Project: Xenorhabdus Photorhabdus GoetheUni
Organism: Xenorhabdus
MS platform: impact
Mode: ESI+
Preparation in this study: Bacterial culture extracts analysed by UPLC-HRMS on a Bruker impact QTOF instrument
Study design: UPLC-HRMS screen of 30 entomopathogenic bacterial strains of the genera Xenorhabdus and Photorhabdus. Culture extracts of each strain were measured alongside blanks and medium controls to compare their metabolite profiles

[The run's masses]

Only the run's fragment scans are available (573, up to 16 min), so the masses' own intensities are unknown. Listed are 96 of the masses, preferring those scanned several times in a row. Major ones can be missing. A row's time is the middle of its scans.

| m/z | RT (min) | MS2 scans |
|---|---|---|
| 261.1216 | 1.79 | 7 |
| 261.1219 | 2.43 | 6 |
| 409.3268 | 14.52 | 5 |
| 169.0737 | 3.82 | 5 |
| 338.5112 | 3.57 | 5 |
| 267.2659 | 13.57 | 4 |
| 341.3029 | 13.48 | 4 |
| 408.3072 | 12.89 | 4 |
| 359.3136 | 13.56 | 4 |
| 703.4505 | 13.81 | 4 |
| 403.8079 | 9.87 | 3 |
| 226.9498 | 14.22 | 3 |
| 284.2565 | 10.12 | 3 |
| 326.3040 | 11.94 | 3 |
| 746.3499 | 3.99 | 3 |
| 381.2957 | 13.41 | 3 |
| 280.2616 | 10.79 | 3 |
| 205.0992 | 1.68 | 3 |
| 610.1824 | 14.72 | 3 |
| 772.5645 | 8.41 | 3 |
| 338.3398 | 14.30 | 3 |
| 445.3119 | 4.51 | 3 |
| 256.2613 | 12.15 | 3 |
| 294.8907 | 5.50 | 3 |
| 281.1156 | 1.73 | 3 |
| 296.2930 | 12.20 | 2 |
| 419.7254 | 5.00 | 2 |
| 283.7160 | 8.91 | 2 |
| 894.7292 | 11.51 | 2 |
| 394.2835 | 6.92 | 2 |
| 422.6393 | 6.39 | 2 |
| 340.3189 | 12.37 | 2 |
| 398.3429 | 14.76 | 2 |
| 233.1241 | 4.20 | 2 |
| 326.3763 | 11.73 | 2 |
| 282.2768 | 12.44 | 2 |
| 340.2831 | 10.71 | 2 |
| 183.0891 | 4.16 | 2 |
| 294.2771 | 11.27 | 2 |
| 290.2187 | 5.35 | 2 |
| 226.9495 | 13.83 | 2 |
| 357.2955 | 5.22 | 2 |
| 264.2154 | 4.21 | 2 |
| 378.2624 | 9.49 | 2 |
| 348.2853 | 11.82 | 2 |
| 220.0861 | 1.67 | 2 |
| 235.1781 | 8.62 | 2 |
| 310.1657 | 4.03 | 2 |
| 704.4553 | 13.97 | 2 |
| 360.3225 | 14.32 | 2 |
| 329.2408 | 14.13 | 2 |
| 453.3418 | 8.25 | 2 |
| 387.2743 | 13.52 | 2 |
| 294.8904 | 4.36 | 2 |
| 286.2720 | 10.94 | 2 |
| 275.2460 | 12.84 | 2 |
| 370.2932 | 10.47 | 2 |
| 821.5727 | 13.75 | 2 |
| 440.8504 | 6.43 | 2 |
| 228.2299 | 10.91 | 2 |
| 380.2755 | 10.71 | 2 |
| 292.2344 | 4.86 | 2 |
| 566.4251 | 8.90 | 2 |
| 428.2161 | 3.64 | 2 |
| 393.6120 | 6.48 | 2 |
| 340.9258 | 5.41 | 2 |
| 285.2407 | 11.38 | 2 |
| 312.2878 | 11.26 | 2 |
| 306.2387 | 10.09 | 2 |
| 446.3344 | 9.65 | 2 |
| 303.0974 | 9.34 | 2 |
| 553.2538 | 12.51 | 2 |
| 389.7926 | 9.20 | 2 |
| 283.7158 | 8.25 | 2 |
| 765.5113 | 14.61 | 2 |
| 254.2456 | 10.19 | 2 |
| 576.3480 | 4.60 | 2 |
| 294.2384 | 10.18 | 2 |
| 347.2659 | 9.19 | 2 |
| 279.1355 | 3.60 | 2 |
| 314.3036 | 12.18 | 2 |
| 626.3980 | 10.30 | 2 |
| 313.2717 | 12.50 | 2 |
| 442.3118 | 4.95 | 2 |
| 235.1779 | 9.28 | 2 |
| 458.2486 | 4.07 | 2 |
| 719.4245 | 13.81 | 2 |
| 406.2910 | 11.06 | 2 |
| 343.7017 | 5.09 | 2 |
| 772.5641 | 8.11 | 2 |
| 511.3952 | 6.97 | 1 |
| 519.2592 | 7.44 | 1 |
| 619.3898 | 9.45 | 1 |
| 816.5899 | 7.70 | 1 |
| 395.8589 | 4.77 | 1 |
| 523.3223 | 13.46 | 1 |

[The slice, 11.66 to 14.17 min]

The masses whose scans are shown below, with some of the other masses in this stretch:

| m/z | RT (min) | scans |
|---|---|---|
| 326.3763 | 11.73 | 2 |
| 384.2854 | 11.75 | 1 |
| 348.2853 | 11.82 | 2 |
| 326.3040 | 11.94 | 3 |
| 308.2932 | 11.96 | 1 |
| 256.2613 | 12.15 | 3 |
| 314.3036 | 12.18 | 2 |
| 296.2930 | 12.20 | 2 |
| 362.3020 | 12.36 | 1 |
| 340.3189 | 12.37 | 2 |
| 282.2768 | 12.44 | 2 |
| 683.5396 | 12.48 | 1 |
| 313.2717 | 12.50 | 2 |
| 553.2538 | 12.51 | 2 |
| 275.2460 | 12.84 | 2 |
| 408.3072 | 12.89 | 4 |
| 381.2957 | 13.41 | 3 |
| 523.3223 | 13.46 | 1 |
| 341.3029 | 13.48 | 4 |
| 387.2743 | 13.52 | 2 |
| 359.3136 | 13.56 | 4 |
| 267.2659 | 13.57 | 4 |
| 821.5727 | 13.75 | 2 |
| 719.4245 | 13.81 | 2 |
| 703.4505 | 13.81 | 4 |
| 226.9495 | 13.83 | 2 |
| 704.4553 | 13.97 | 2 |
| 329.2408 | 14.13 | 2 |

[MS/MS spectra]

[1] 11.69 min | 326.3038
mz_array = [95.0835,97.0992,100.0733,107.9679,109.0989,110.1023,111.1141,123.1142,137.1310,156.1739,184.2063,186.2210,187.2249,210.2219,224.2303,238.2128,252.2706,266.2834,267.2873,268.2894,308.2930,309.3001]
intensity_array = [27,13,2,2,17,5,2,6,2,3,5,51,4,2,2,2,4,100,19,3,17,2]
Best ion formula, uncertain: C20H40NO2+. (p = 0.79).
Assigned peaks: m/z 95.0835 C7H11+ | m/z 97.0992 C7H13+ | m/z 109.0989 C8H13+ | m/z 123.1142 C9H15+ | m/z 184.2063 C12H26N+ | m/z 186.2210 C12H28N+ | m/z 266.2834 C18H36N+ | m/z 308.2930 C20H38NO+

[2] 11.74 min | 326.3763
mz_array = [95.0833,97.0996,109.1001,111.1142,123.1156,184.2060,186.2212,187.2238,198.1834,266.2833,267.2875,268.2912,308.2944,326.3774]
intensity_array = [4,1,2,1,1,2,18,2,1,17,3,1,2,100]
[M]+ of C22H48N; a weak lead is Didecyl-dimethylammonium, CCCCCCCCCC[N+](C)(C)CCCCCCCCCC or something close to it.

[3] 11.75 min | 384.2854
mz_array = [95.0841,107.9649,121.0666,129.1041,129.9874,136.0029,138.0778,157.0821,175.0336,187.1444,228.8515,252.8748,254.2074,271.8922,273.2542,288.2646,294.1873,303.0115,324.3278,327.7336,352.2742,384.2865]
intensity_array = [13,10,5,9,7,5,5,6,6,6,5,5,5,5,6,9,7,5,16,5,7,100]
The ion is C23H39NNaO2+. Another ion of the same compound would help confirm this.

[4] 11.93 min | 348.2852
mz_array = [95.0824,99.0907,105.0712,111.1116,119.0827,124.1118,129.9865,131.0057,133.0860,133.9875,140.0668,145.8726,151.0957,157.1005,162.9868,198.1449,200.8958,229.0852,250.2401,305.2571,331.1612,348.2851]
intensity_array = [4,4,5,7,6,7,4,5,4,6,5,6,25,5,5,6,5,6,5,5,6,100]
Best ion formula, uncertain: C20H39NNaO2+. Another ion of the same compound would help confirm this.

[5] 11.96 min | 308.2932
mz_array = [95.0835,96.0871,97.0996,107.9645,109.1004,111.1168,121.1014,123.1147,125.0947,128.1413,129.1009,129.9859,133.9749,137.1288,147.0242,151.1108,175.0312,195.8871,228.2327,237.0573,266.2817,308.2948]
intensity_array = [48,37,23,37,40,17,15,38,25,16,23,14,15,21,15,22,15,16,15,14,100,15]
Neutral losses: C2H2O to 266.2817. Ranked ion formulas (unconfirmed): C20H38NO+ 0.62. Top candidate: [M+H]+ of C20H37NO. Under C20H38NO+: peaks explained: 266.2817 C18H36N+, 151.1108 C10H15O+, 128.1413 C8H18N+, 125.0947 C8H13O+, 123.1147 C9H15+, 121.1014 C9H13+, 111.1168 C8H15+, 109.1004 C8H13+, 97.0996 C7H13+, 95.0835 C7H11+.

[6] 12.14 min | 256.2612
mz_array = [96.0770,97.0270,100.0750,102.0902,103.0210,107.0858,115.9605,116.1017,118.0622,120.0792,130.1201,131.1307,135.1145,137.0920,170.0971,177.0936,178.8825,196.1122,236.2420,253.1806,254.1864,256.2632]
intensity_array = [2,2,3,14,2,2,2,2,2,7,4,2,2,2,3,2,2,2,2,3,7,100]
The ion is C16H34NO+. A better scan would help confirm this.

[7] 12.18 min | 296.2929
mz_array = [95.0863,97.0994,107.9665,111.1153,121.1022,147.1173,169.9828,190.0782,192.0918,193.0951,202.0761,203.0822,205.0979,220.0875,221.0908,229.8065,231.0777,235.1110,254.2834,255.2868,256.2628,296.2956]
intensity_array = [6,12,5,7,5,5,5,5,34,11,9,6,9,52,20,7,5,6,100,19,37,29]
Ion C19H38NO+, likely [M+H]+ of C19H37NO; structure open. (p = 0.72).
Structure candidates for C19H37NO [M+H]+, most likely first: CCCCCCCCC=CCCCCCCCNC(C)=O (in silico), p=0.17 | other, p=0.83
Assigned peaks: m/z 95.0863 C7H11+ | m/z 97.0994 C7H13+ | m/z 111.1153 C8H15+ | m/z 147.1173 C11H15+ | m/z 254.2834 C17H36N+ | m/z 256.2628 C16H34NO+

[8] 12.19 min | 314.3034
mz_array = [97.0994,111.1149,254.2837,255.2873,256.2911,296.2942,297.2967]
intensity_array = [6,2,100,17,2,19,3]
Ion C19H40NO2+, likely [M+H]+ of C19H39NO2; structure open. (p = 0.99). Likely class: Carboxylic acids and derivatives.
Structure candidates for C19H39NO2 [M+H]+, most likely first: CCCCCCCCCCCCCCC(O)C(C)NC(C)=O (in silico), p=0.10 | other, p=0.90
Assigned peaks: m/z 97.0994 C7H13+ | m/z 254.2837 C17H36N+ | m/z 296.2942 C19H38NO+

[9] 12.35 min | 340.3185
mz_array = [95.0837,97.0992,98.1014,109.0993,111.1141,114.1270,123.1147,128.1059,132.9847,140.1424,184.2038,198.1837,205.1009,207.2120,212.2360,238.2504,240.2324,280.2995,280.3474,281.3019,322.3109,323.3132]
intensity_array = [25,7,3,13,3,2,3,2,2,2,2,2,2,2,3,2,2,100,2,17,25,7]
Ion C21H42NO2+, likely [M+H]+ of C21H41NO2; structure open. (p = 0.95).
Assigned peaks: m/z 95.0837 C7H11+ | m/z 97.0992 C7H13+ | m/z 109.0993 C8H13+ | m/z 280.2995 C19H38N+ | m/z 322.3109 C21H40NO+

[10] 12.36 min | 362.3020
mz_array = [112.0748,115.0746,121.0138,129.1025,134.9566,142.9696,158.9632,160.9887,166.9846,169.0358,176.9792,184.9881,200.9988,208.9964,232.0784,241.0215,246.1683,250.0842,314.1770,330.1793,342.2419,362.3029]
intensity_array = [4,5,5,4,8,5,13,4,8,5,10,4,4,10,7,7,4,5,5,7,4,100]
Elutes with scan 9, and together they fit one molecule, C21H41NO2, as [M+H]+ there and [M+Na]+ here. So this ion is probably C21H41NNaO2+.

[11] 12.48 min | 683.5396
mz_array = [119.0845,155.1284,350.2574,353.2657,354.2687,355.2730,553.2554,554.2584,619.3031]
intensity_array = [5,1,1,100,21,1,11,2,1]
The ion is C38H76NaO8+. (p = 0.99).
Assigned peaks: m/z 119.0845 C9H11+

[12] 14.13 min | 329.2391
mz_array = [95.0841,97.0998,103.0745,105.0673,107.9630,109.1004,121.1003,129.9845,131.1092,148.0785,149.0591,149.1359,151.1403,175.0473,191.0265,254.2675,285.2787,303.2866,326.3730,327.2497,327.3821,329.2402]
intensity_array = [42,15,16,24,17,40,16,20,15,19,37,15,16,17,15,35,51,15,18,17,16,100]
Fragments with one fitting formula: 97.0998 C7H13+.

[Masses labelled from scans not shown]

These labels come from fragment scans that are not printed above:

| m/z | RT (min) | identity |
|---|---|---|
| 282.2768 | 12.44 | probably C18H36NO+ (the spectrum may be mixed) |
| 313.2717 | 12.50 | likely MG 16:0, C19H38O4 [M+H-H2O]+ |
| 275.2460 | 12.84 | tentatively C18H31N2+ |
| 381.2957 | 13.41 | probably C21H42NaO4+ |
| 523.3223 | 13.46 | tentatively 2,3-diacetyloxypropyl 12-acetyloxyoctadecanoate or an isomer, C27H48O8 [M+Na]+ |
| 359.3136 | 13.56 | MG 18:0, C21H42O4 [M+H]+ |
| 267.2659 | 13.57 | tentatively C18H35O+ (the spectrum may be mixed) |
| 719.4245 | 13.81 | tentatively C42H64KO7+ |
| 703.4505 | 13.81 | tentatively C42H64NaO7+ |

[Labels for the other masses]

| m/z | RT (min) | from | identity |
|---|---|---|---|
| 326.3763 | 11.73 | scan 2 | tentatively Didecyl-dimethylammonium or an isomer, C22H48N [M]+, usually a lab contaminant |
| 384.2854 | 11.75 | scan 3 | probably C23H39NNaO2+ |
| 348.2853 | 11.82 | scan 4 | tentatively C20H39NNaO2+ |
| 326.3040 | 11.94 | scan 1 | tentatively C20H40NO2+ |
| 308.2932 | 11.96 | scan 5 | unassigned |
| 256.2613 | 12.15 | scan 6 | probably C16H34NO+ |
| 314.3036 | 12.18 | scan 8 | probably C19H39NO2 [M+H]+ |
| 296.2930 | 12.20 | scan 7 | probably C19H37NO [M+H]+ |
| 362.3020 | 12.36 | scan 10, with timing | probably [M+Na]+ of the molecule that gives 340.3189 (C21H41NO2) |
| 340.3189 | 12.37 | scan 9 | probably C21H41NO2 [M+H]+ |
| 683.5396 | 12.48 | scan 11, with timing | probably [2M+Na]+ of the molecule that gives 313.2717 (likely MG 16:0) |
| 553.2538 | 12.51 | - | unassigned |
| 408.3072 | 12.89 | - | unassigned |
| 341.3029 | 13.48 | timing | probably [M+H-H2O]+ of the molecule that gives 359.3136 (MG 18:0) |
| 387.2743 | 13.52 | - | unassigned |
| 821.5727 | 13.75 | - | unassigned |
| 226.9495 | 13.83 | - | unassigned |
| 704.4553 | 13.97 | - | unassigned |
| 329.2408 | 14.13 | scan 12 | unassigned |

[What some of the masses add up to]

- At 12.37 min, 2 masses probably come from one molecule, C21H41NO2: 340.3189 [M+H]+ and 362.3020 [M+Na]+.
- At 12.50 min, 2 masses probably come from one molecule, likely MG 16:0 (C19H38O4): 313.2717 [M+H-H2O]+ and 683.5396 [2M+Na]+.
- At 13.56 min, 2 masses probably come from one molecule, MG 18:0 (C21H42O4): 359.3136 [M+H]+ and 341.3029 [M+H-H2O]+.